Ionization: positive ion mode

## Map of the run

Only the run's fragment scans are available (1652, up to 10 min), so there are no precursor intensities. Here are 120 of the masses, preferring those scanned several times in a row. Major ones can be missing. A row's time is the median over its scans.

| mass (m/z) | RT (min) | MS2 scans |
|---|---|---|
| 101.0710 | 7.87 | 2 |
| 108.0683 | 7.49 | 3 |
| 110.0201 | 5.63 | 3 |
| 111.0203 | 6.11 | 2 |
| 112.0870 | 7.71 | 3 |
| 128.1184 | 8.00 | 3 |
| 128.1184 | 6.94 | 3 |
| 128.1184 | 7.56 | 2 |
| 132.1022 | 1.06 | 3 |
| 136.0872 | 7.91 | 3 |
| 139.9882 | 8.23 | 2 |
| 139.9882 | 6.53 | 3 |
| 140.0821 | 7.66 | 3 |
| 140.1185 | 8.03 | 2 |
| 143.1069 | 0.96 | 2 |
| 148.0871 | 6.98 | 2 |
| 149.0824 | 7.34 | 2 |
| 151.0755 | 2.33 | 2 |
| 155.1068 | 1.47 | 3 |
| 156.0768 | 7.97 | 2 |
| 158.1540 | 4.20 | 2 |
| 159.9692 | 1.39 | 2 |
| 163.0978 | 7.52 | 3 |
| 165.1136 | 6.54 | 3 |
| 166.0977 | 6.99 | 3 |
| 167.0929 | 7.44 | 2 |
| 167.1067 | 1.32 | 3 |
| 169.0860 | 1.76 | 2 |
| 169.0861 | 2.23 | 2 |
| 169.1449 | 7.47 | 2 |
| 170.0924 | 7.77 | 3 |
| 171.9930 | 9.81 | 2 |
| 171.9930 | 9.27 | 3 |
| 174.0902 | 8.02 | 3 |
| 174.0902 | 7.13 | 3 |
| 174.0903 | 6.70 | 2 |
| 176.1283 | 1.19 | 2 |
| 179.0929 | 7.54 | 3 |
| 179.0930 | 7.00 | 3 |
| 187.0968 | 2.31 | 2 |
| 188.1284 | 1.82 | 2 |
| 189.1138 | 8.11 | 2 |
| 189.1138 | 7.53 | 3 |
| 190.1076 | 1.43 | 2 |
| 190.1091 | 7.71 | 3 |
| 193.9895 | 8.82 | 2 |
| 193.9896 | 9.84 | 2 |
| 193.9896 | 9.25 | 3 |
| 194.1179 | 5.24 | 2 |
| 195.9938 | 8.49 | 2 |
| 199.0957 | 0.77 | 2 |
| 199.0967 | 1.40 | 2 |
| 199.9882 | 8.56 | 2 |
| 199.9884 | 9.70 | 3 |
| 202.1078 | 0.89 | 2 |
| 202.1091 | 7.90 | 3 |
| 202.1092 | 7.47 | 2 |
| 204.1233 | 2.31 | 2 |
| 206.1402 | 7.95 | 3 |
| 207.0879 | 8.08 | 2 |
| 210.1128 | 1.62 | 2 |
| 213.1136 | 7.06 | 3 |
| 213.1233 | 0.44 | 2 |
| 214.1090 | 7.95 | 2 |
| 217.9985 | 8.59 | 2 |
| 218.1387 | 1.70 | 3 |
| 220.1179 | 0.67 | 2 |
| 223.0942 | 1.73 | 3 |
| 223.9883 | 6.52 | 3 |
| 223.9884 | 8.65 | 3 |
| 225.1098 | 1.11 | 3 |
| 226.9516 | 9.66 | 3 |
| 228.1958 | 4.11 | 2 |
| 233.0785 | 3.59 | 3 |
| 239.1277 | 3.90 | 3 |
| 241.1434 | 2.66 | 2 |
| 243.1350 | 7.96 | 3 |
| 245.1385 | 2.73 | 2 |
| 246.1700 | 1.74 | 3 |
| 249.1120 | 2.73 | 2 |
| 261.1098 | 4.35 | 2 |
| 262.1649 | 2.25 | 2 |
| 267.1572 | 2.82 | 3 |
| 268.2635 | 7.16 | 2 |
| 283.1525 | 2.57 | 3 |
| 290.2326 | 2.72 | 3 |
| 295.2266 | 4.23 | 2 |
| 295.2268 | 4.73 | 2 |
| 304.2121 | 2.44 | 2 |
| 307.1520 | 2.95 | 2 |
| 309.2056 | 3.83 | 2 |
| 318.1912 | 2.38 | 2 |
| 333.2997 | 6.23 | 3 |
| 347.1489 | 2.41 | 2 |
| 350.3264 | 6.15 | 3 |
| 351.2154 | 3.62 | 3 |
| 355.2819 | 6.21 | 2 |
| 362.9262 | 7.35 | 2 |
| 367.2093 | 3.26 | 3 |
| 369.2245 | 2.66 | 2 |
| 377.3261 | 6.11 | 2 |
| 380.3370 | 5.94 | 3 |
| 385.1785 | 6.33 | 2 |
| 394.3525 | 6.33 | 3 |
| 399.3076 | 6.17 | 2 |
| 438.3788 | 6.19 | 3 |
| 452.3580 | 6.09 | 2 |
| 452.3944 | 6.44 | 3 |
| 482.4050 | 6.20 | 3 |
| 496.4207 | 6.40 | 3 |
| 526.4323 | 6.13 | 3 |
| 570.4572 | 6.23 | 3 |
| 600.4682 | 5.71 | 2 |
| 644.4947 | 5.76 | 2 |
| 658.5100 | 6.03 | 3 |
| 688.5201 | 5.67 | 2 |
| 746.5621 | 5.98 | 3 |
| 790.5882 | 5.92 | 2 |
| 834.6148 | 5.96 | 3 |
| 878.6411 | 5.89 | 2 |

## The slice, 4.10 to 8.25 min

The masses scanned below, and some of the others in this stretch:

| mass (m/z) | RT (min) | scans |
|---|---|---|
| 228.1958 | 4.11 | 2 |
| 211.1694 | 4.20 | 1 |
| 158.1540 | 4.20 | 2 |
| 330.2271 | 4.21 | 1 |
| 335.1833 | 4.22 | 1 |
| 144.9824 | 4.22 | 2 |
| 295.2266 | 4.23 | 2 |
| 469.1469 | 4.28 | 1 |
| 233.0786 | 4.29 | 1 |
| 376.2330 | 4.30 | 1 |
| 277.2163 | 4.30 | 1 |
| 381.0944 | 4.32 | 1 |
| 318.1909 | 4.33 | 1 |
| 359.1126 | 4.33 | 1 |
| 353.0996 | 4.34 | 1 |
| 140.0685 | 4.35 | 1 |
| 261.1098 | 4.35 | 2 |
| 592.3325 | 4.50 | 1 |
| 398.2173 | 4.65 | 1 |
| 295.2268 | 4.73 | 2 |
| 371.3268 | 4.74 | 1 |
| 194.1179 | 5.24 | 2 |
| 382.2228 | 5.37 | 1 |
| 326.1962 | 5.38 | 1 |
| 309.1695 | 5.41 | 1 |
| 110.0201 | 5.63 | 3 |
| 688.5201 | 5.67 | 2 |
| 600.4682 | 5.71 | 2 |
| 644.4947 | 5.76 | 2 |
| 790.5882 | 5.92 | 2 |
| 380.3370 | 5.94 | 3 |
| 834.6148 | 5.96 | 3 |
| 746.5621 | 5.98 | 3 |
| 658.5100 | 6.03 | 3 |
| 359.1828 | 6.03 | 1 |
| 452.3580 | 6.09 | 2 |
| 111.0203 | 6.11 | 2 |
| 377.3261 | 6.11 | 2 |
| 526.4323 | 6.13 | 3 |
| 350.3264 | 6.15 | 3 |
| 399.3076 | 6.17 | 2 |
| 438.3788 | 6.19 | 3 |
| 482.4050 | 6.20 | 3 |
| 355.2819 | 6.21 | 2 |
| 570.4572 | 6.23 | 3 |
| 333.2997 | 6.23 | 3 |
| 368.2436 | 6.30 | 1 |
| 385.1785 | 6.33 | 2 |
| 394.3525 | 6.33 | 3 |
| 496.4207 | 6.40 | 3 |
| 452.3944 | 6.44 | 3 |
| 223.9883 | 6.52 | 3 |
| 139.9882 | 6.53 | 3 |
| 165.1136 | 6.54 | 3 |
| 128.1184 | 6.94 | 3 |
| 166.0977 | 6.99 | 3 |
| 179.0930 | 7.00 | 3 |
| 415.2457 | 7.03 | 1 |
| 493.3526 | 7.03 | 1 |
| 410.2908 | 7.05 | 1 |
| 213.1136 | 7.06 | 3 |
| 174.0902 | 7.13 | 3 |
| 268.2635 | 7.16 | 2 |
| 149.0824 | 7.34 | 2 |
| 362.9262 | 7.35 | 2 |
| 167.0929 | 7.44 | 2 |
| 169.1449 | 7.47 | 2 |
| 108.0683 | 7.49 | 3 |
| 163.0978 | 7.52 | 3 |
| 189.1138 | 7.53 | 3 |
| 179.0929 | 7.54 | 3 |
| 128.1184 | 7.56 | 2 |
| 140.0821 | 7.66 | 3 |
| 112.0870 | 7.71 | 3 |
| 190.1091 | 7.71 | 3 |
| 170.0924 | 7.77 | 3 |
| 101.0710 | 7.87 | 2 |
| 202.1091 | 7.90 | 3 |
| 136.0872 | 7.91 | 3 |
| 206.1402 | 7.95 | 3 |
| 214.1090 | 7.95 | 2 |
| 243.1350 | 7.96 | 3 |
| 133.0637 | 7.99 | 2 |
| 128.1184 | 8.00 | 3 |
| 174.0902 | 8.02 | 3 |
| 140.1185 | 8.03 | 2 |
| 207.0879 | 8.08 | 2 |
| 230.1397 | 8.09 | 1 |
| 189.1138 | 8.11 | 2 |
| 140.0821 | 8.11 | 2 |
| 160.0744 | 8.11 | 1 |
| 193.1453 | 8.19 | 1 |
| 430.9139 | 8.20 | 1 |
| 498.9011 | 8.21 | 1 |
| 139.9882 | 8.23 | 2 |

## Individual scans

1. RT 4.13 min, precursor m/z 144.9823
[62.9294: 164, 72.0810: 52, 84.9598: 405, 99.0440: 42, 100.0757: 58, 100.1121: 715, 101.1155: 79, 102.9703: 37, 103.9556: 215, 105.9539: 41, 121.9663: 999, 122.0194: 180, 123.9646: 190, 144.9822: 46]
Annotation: Reads as inorganic or metal-containing ion.

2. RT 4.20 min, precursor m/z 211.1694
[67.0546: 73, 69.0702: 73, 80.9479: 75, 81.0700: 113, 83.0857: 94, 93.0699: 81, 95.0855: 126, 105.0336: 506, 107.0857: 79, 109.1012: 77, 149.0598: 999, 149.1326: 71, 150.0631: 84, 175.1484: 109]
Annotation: Ion C13H23O2+, likely [M+H]+ of C13H22O2; structure open. Some main peaks are unassigned, so the spectrum may be mixed.

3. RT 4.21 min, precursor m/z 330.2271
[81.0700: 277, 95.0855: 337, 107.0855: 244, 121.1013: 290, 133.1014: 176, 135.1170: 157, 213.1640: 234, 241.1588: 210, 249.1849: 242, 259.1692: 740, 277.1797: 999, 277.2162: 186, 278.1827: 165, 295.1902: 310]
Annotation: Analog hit: alprostadil | CCCCCC(O)C=CC1C(O)CC(=O)C1CCCCCCC(=O)O | [M+NH4]+ | delta -42.0470 | -C3H6. Formula C17H28O5, [M+NH4]+. The formula is firmer than the structure.
Fragment ions: 295.1902 = C17H27O4+ (H2O + NH3 lost) | 277.1797 = C17H25O3+ (2 H2O + NH3 lost) | 259.1692 = C17H23O2+ | 249.1849 = C16H25O2+ | 241.1588 = C17H21O+ | 213.1640 = C16H21+ | 135.1170 = C10H15+ | 133.1014 = C10H13+ | 121.1013 = C9H13+ | 95.0855 = C7H11+ | 81.0700 = C6H9+

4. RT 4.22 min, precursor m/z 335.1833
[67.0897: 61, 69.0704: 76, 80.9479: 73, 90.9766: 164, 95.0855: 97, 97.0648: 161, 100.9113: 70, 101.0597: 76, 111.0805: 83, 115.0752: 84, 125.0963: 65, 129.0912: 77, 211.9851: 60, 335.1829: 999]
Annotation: Elutes with scan 3, and together they fit one molecule, C17H28O5, as [M+NH4]+ there and [M+Na]+ here. That would make the ion C17H28NaO5+.
Fragment ions: 335.1829 = C17H28NaO5+ (precursor) | 129.0912 = C7H13O2+ | 125.0963 = C8H13O+ | 115.0752 = C6H11O2+ | 111.0805 = C7H11O+ | 101.0597 = C5H9O2+ | 97.0648 = C6H9O+ | 95.0855 = C7H11+ | 69.0704 = C5H9+

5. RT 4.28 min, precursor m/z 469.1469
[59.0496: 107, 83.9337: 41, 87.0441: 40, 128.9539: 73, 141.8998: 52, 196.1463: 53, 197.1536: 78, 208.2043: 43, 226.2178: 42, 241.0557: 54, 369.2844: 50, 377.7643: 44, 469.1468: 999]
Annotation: Tentative composition C23H26NaO9+. This scan alone may not settle the call.

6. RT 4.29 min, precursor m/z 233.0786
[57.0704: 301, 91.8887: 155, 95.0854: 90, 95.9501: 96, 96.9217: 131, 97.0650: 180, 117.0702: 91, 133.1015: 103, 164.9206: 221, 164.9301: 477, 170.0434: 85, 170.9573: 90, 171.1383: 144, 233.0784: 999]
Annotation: Reads as inorganic or metal-containing ion. This scan alone may not settle the call.

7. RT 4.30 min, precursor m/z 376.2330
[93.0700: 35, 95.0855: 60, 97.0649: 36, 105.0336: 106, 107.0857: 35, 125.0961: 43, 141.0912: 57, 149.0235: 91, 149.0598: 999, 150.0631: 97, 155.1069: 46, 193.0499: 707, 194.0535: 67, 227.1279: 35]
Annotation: Tentative composition C18H34NO7+. The call may need more than this one scan.
Fragment ions: 193.0499 = C10H9O4+ | 155.1069 = C9H15O2+ | 149.0598 = C9H9O2+ | 149.0235 = C8H5O3+ | 141.0912 = C8H13O2+ | 125.0961 = C8H13O+ | 105.0336 = C7H5O+ | 95.0855 = C7H11+

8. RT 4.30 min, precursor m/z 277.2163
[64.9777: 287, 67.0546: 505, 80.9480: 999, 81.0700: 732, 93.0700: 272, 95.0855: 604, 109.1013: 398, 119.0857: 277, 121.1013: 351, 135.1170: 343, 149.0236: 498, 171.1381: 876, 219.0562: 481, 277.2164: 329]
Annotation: The ion is C18H29O2+.
Fragment ions: 277.2164 = C18H29O2+ (precursor) | 171.1381 = C10H19O2+ | 135.1170 = C10H15+ | 121.1013 = C9H13+ | 119.0857 = C9H11+ | 109.1013 = C8H13+ | 95.0855 = C7H11+ | 93.0700 = C7H9+ | 81.0700 = C6H9+ | 67.0546 = C5H7+

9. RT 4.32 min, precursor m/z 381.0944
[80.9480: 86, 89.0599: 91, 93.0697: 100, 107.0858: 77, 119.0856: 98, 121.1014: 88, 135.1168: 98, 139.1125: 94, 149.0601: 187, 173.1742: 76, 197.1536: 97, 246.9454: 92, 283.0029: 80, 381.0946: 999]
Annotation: Tentative composition C19H18NaO7+.

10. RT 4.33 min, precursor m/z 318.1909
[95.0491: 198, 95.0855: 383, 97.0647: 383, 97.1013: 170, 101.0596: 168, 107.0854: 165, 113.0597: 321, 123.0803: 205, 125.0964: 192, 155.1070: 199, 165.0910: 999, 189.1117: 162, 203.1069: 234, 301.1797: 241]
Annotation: Tentative composition C15H28NO6+. This scan alone may not settle the call.
Fragment ions: 203.1069 = C13H15O2+ | 189.1117 = C9H17O4+ | 165.0910 = C10H13O2+ | 155.1070 = C9H15O2+ | 125.0964 = C8H13O+ | 123.0803 = C8H11O+ | 113.0597 = C6H9O2+ | 107.0854 = C8H11+ | 101.0596 = C5H9O2+ | 97.1013 = C7H13+ | 97.0647 = C6H9O+ | 95.0855 = C7H11+ | 95.0491 = C6H7O+

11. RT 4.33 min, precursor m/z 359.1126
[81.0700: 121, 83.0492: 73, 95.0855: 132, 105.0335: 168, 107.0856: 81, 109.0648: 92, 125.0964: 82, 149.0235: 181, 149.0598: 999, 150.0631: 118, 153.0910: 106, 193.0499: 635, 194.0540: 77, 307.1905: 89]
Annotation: Ion C19H19O7+, likely [M+H]+ of C19H18O7; structure open.
Fragment ions: 193.0499 = C10H9O4+ | 153.0910 = C9H13O2+ | 149.0598 = C9H9O2+ | 149.0235 = C8H5O3+ | 125.0964 = C8H13O+ | 109.0648 = C7H9O+ | 107.0856 = C8H11+ | 105.0335 = C7H5O+ | 95.0855 = C7H11+ | 83.0492 = C5H7O+ | 81.0700 = C6H9+

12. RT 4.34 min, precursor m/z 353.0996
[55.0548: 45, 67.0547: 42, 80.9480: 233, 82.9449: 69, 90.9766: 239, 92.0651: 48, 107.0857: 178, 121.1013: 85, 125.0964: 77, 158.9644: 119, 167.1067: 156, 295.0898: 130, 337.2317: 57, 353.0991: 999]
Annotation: Tentative composition C18H18NaO6+. This scan alone may not settle the call.

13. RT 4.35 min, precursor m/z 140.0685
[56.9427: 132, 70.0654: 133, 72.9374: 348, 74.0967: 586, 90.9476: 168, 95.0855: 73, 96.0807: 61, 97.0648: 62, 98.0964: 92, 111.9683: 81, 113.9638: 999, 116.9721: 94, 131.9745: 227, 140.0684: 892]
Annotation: Small ions: 70.0654 C4H8N+.

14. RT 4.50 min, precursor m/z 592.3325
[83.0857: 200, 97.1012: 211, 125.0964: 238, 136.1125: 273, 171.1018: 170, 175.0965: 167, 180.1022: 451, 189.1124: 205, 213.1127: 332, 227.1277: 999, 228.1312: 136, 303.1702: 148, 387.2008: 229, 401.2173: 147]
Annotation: The ion is C28H50NO12+.
Fragment ions: 401.2173 = C20H33O8+ | 387.2008 = C19H31O8+ | 227.1277 = C12H19O4+ | 213.1127 = C11H17O4+ | 189.1124 = C9H17O4+ | 180.1022 = C10H14NO2+ | 175.0965 = C8H15O4+ | 171.1018 = C9H15O3+ | 125.0964 = C8H13O+ | 97.1012 = C7H13+ | 83.0857 = C6H11+

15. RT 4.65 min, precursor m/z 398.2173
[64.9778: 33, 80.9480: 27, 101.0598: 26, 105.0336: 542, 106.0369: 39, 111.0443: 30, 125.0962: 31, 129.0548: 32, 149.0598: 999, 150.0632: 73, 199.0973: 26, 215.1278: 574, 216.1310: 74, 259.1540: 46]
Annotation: Ion C20H32NO7+, likely [M+NH4]+ of C20H28O7; structure open. Class: Benzene and substituted derivatives.
Chance of each structure for C20H28O7 [M+NH4]+: O=C(O)CCCCCCCC(=O)OCCOCCOC(=O)c1ccccc1 (in silico): 14% | something else: 86%
Fragment ions: 259.1540 = C13H23O5+ | 215.1278 = C11H19O4+ | 149.0598 = C9H9O2+ | 105.0336 = C7H5O+

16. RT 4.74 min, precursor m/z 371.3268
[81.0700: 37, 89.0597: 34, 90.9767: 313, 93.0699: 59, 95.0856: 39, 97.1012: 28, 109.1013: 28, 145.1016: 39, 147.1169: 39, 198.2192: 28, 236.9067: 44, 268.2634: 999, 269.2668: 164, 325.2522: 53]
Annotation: The ion is C21H43N2O3+.
Fragment ions: 268.2634 = C17H34NO+ | 93.0699 = C7H9+

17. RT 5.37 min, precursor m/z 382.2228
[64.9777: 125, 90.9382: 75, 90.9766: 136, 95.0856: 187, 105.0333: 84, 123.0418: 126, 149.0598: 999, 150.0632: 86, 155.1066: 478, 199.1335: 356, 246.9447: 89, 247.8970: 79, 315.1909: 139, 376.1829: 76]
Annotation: Ion C20H32NO6+, likely [M+NH4]+ of C20H28O6; structure open.
Fragment ions: 199.1335 = C11H19O3+ | 155.1066 = C9H15O2+ | 149.0598 = C9H9O2+ | 105.0333 = C7H5O+ | 95.0856 = C7H11+

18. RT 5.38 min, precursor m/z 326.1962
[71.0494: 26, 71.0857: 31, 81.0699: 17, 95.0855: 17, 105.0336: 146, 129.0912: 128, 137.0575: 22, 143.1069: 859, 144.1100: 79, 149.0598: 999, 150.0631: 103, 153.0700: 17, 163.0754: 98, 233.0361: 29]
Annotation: [M+NH4]+ of C17H24O5; best candidate, uncertain: 2-(2-hexanoyloxyethoxy)ethyl benzoate, CCCCCC(=O)OCCOCCOC(=O)c1ccccc1.
Chance of each structure for C17H24O5 [M+NH4]+: 2-(2-hexanoyloxyethoxy)ethyl benzoate, CCCCCC(=O)OCCOCCOC(=O)c1ccccc1: 67% | 2-[2-(2,2-dimethylbutanoyloxy)ethoxy]ethyl benzoate, CCC(C)(C)C(=O)OCCOCCOC(=O)c1ccccc1: 3% | something else: 30%
Fragment ions: 163.0754 = C10H11O2+ | 149.0598 = C9H9O2+ | 143.1069 = C8H15O2+ | 129.0912 = C7H13O2+ | 105.0336 = C7H5O+

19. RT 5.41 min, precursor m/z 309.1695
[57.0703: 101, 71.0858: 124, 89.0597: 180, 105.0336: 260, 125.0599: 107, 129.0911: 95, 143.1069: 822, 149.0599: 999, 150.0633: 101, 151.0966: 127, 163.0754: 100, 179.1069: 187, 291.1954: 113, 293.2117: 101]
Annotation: Elutes with scan 18, and together they fit one molecule, C17H24O5, as [M+NH4]+ there and [M+H]+ here. So this ion is probably C17H25O5+.
Chance of each structure for C17H24O5 [M+H]+: 2-(2-hexanoyloxyethoxy)ethyl benzoate, CCCCCC(=O)OCCOCCOC(=O)c1ccccc1: 26% | something else: 74%
Fragment ions: 179.1069 = C11H15O2+ | 163.0754 = C10H11O2+ | 151.0966 = C6H15O4+ | 149.0599 = C9H9O2+ | 143.1069 = C8H15O2+ | 129.0911 = C7H13O2+ | 125.0599 = C7H9O2+ | 105.0336 = C7H5O+ | 71.0858 = C5H11+ | 57.0703 = C4H9+

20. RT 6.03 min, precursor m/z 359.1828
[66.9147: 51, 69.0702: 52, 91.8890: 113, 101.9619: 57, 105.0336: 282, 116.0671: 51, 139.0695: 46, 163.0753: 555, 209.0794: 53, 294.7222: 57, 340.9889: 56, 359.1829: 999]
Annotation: Tentative composition C19H28NaO5+.
Fragment ions: 359.1829 = C19H28NaO5+ (precursor) | 209.0794 = C9H14NaO4+ | 163.0753 = C10H11O2+ | 105.0336 = C7H5O+ | 69.0702 = C5H9+

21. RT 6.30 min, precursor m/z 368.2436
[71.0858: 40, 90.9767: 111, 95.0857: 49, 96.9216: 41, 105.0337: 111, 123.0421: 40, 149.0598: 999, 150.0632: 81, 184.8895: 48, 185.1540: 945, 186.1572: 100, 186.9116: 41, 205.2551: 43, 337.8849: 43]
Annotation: [M+NH4]+ of C20H30O5; best candidate, uncertain: 2-(2-nonanoyloxyethoxy)ethyl benzoate, CCCCCCCCC(=O)OCCOCCOC(=O)c1ccccc1.
Chance of each structure for C20H30O5 [M+NH4]+: 2-(2-nonanoyloxyethoxy)ethyl benzoate, CCCCCCCCC(=O)OCCOCCOC(=O)c1ccccc1: 56% | something else: 44%
Fragment ions: 185.1540 = C11H21O2+ | 149.0598 = C9H9O2+ | 105.0337 = C7H5O+ | 95.0857 = C7H11+

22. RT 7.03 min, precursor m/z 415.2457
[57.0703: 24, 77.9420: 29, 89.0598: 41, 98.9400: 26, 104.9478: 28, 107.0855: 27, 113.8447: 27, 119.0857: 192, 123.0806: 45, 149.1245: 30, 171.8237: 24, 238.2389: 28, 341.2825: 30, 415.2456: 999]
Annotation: Likely 2-(2-dodecanoyloxyethoxy)ethyl benzoate, CCCCCCCCCCCC(=O)OCCOCCOC(=O)c1ccccc1 or a close isomer (C23H36O5, [M+Na]+). Another ion of the same compound would help confirm this.
Fragment ions: 415.2456 = C23H36NaO5+ (precursor) | 123.0806 = C8H11O+ | 119.0857 = C9H11+ | 107.0855 = C8H11+ | 57.0703 = C4H9+

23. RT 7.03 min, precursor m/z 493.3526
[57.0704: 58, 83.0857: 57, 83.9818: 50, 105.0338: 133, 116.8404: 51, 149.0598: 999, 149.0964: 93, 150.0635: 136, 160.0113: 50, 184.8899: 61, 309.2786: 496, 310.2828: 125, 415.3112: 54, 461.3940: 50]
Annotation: Ion C29H49O6+, likely [M+H]+ of C29H48O6; structure open.
Chance of each structure for C29H48O6 [M+H]+: CCCCCCC(O)CCCCCCCCCCC(=O)OCCOCCOC(=O)c1ccccc1 (in silico): 20% | something else: 80%
Fragment ions: 309.2786 = C20H37O2+ | 149.0964 = C10H13O+ | 149.0598 = C9H9O2+ | 105.0338 = C7H5O+ | 83.0857 = C6H11+ | 57.0704 = C4H9+

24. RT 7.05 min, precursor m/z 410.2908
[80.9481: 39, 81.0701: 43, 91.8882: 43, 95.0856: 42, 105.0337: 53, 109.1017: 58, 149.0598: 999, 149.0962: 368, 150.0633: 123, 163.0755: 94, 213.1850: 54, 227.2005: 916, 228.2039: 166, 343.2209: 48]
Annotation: Elutes with scan 22, and together they fit one molecule, C23H36O5, as [M+Na]+ there and [M+NH4]+ here. Likely 2-(2-dodecanoyloxyethoxy)ethyl benzoate, CCCCCCCCCCCC(=O)OCCOCCOC(=O)c1ccccc1 or a close isomer (C23H36O5, [M+NH4]+). Class: Benzene and substituted derivatives.
Fragment ions: 227.2005 = C14H27O2+ | 213.1850 = C13H25O2+ | 163.0755 = C10H11O2+ | 149.0962 = C10H13O+ | 149.0598 = C9H9O2+ | 109.1017 = C8H13+ | 105.0337 = C7H5O+ | 95.0856 = C7H11+ | 81.0701 = C6H9+

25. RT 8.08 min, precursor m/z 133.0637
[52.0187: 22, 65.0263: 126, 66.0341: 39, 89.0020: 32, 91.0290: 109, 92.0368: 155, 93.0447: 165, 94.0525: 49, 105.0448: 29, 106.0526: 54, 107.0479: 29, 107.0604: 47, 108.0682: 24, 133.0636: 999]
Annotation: Neutral losses: HCN to 106.0526. Small ions: 105.0448 C6H5N2+, 93.0447 C5H5N2+, 91.0290 C5H3N2+, 66.0341 C4H4N+.

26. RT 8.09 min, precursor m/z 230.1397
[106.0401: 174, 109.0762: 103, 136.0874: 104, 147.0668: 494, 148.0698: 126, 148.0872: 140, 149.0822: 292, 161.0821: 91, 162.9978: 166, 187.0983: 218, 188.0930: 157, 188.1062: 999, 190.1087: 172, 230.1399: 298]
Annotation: Ion C12H16N5+, likely [M+H]+ of C12H15N5; structure open. This scan alone may not settle the call.
Chance of each structure for C12H15N5 [M+H]+: Cc1cc(Nc2nc(C)cc(C)n2)nc(C)n1 (in silico): 4% | Cc1cc(C)nc(Nc2nc(C)cc(C)n2)n1: 4% | Cc1cc(Nc2cc(C)nc(C)n2)nc(C)n1: 3% | something else: 89%
Fragment ions: 230.1399 = C12H16N5+ (precursor) | 188.1062 = C10H12N4+• | 188.0930 = C9H10N5+ (C3H6 lost) | 187.0983 = C10H11N4+ (C2H5N lost) | 161.0821 = C8H9N4+ (C4H7N lost) | 149.0822 = C7H9N4+ (C5H7N lost) | 148.0872 = C8H10N3+ (C4H6N2 lost) | 147.0668 = C7H7N4+ (C5H9N lost) | 136.0874 = C7H10N3+ (C5H6N2 lost) | 109.0762 = C6H9N2+ | 106.0401 = C5H4N3+

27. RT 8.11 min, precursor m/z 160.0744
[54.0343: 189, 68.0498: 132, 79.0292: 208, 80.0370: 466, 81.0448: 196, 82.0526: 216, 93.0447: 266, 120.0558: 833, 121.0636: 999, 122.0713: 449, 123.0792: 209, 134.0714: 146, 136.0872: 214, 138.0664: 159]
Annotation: Small ions: 120.0558 C6H6N3+, 93.0447 C5H5N2+, 68.0498 C4H6N+, 54.0343 C3H4N+.

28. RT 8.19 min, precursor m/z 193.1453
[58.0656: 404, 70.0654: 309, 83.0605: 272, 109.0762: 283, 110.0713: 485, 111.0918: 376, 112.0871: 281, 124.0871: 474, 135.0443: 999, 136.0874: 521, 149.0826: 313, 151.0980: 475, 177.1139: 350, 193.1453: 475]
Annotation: Tentative composition C10H17N4+. The call may need more than this one scan.
Fragment ions: 193.1453 = C10H17N4+ (precursor) | 151.0980 = C7H11N4+ (C3H6 lost) | 149.0826 = C7H9N4+ (C3H8 lost) | 136.0874 = C7H10N3+ (C3H7N lost) | 124.0871 = C6H10N3+ (C4H7N lost) | 112.0871 = C5H10N3+ (C5H7N lost) | 111.0918 = C6H11N2+ (C4H6N2 lost) | 110.0713 = C5H8N3+ (C5H9N lost) | 109.0762 = C6H9N2+ (C4H8N2 lost) | 83.0605 = C4H7N2+ | 70.0654 = C4H8N+ | 58.0656 = C3H8N+

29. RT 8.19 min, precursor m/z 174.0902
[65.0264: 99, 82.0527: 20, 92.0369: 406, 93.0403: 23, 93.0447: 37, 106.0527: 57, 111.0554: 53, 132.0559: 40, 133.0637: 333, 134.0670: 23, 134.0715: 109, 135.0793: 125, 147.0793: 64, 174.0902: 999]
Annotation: Neutral losses: HCN to 147.0793. Small ions: 134.0715 C7H8N3+, 132.0559 C7H6N3+.

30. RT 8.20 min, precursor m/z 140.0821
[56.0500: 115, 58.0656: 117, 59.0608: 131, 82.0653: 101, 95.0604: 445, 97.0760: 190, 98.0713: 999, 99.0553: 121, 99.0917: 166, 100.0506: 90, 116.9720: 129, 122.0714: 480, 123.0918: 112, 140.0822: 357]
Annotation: Ion C6H10N3O+, likely [M+H]+ of C6H9N3O; structure open.
Fragment ions: 140.0822 = C6H10N3O+ (precursor) | 122.0714 = C6H8N3+ (H2O lost) | 100.0506 = C3H6N3O+ (C3H4 lost) | 99.0553 = C4H7N2O+ (C2H3N lost) | 98.0713 = C4H8N3+ (C2H2O lost) | 97.0760 = C5H9N2+ (HNCO lost) | 95.0604 = C5H7N2+ (CH3NO lost) | 82.0653 = C5H8N+ (CH2N2O lost) | 59.0608 = C2H7N2+ (C4H3NO lost) | 58.0656 = C3H8N+ (C3H2N2O lost) | 56.0500 = C3H6N+ (C3H4N2O lost)

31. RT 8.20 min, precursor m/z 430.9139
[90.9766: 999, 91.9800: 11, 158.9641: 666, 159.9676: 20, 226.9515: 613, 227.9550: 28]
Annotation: Reads as salt cluster ion.

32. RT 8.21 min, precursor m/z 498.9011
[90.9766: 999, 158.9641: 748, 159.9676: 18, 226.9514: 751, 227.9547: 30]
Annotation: Reads as salt cluster ion.

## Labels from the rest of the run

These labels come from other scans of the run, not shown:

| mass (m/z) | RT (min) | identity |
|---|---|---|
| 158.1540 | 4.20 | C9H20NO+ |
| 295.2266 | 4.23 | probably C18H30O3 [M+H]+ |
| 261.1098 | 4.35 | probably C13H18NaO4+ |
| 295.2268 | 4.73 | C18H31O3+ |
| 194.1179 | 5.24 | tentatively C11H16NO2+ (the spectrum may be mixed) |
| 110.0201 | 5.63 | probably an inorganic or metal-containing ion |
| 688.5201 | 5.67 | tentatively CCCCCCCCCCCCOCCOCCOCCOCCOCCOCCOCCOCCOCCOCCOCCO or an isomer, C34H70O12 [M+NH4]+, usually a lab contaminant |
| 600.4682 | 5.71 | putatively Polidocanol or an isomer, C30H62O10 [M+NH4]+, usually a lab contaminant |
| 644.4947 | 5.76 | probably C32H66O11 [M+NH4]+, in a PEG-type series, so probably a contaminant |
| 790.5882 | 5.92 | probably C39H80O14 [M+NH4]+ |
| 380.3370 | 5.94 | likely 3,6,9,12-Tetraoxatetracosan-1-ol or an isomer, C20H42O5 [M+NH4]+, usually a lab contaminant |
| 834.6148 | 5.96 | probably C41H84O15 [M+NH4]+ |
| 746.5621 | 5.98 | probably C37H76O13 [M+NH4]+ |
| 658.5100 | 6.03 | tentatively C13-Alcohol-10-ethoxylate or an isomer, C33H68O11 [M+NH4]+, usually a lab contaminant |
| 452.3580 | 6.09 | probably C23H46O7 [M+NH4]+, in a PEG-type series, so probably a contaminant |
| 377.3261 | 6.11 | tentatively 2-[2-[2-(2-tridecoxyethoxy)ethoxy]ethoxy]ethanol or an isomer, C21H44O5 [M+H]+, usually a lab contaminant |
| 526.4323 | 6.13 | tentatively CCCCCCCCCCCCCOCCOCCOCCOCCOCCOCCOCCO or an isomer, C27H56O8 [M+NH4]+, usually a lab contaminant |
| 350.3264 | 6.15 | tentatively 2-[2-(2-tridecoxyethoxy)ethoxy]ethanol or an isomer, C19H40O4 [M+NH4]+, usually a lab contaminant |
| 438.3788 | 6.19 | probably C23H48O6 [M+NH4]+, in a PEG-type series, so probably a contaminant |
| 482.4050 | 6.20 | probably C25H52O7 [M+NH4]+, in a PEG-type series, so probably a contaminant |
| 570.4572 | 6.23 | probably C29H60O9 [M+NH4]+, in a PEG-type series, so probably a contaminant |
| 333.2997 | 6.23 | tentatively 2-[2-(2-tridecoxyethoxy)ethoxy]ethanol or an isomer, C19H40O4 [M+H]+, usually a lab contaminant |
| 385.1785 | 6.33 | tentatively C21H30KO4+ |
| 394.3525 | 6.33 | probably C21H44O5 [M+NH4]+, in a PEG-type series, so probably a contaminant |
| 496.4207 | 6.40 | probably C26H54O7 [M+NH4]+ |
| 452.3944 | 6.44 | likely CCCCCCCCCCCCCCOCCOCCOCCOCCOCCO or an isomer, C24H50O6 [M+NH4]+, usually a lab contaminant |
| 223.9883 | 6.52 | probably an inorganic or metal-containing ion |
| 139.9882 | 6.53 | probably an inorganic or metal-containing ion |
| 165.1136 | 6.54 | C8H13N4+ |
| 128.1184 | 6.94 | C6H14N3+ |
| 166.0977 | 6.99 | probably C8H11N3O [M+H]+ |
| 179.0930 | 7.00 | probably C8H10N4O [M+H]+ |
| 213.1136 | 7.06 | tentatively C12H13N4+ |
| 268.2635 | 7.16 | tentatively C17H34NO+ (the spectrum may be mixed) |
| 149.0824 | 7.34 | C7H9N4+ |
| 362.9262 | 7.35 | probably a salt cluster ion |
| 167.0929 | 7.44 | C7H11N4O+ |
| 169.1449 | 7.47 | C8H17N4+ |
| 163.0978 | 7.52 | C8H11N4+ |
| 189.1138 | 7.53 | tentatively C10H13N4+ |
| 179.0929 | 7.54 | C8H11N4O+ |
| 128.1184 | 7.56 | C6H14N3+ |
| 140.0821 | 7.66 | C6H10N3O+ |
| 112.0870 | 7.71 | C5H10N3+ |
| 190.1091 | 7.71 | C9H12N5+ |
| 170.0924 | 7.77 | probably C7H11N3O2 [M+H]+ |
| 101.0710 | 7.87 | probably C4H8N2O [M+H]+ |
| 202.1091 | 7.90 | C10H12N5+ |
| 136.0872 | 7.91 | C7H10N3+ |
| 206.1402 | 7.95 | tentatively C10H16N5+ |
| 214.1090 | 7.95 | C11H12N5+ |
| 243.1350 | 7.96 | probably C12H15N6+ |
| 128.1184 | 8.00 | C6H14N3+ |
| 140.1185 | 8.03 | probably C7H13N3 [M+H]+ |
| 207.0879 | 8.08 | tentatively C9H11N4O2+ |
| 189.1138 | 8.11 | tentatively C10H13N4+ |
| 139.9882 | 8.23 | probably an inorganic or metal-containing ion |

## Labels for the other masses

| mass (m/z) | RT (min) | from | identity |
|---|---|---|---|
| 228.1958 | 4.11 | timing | probably [M+NH4]+ of the molecule that gives 211.1694 (C13H22O2) |
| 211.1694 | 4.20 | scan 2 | probably C13H22O2 [M+H]+ (the spectrum may be mixed) |
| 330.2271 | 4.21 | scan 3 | probably C17H28O5 [M+NH4]+ |
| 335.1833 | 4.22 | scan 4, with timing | probably [M+Na]+ of the molecule that gives 330.2271 (C17H28O5) |
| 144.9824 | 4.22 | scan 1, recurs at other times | probably an inorganic or metal-containing ion (perhaps background, or a peak's tail) |
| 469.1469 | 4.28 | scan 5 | tentatively C23H26NaO9+ |
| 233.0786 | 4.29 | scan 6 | probably an inorganic or metal-containing ion |
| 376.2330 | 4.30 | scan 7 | tentatively C18H34NO7+ |
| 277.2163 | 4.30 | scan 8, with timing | probably [M+H-H2O]+ of the molecule that gives 295.2266 (C18H30O3) |
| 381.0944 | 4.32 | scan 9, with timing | probably [M+Na]+ of the molecule that gives 359.1126 (C19H18O7) |
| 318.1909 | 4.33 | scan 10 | tentatively C15H28NO6+ |
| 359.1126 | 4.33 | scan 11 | probably C19H18O7 [M+H]+ |
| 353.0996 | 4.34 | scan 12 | tentatively C18H18NaO6+ |
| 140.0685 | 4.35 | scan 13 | unassigned |
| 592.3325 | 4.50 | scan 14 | C28H50NO12+ |
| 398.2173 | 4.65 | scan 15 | probably C20H28O7 [M+NH4]+ |
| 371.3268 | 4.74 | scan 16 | C21H43N2O3+ |
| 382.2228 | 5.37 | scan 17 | probably C20H28O6 [M+NH4]+ |
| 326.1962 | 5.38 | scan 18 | tentatively 2-(2-hexanoyloxyethoxy)ethyl benzoate, C17H24O5 [M+NH4]+, usually a lab contaminant |
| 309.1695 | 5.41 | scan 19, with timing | probably [M+H]+ of the molecule that gives 326.1962 (tentatively 2-(2-hexanoyloxyethoxy)ethyl benzoate), usually a lab contaminant |
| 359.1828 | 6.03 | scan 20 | tentatively C19H28NaO5+ |
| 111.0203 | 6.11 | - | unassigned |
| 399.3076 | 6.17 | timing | probably [M+Na]+ of the molecule that gives 377.3261 (C21H44O5), usually a lab contaminant |
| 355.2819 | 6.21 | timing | probably [M+Na]+ of the molecule that gives 333.2997 (tentatively 2-[2-(2-tridecoxyethoxy)ethoxy]ethanol or an isomer), usually a lab contaminant |
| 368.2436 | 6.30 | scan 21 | tentatively 2-(2-nonanoyloxyethoxy)ethyl benzoate, C20H30O5 [M+NH4]+ |
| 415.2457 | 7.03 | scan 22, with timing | probably [M+Na]+ of the molecule that gives 410.2908 (likely 2-(2-dodecanoyloxyethoxy)ethyl benzoate or an isomer), usually a lab contaminant |
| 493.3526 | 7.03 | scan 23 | probably C29H48O6 [M+H]+ |
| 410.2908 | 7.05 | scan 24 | likely 2-(2-dodecanoyloxyethoxy)ethyl benzoate or an isomer, C23H36O5 [M+NH4]+, usually a lab contaminant |
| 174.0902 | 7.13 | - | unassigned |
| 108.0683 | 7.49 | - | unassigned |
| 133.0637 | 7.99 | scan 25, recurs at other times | unassigned (perhaps background, or a peak's tail) |
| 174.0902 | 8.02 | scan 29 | unassigned |
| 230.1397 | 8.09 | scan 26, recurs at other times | probably C12H15N5 [M+H]+ (perhaps background, or a peak's tail) |
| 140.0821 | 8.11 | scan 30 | probably C6H9N3O [M+H]+ |
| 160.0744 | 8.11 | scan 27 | unassigned |
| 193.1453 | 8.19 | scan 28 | tentatively C10H17N4+ |
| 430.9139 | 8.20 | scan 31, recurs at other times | probably a salt cluster ion (perhaps background, or a peak's tail) |
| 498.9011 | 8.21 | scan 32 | probably a salt cluster ion |

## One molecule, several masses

- At 4.20 min, 2 masses probably come from one molecule, C13H22O2: 211.1694 [M+H]+ and 228.1958 [M+NH4]+.
- At 4.21 min, 2 masses probably come from one molecule, C17H28O5: 330.2271 [M+NH4]+ and 335.1833 [M+Na]+.
- At 4.23 min, 2 masses probably come from one molecule, C18H30O3: 295.2266 [M+H]+ and 277.2163 [M+H-H2O]+.
- At 4.33 min, 2 masses probably come from one molecule, C19H18O7: 359.1126 [M+H]+ and 381.0944 [M+Na]+.
- At 5.38 min, 2 masses probably come from one molecule, tentatively 2-(2-hexanoyloxyethoxy)ethyl benzoate (C17H24O5), usually a lab contaminant: 326.1962 [M+NH4]+ and 309.1695 [M+H]+.
- At 6.11 min, 2 masses probably come from one molecule, tentatively 2-[2-[2-(2-tridecoxyethoxy)ethoxy]ethoxy]ethanol or an isomer (C21H44O5), usually a lab contaminant: 377.3261 [M+H]+ and 399.3076 [M+Na]+.
- At 6.23 min, 2 masses probably come from one molecule, tentatively 2-[2-(2-tridecoxyethoxy)ethoxy]ethanol or an isomer (C19H40O4), usually a lab contaminant: 333.2997 [M+H]+ and 355.2819 [M+Na]+.
- At 7.05 min, 2 masses probably come from one molecule, likely 2-(2-dodecanoyloxyethoxy)ethyl benzoate or an isomer (C23H36O5), usually a lab contaminant: 410.2908 [M+NH4]+ and 415.2457 [M+Na]+.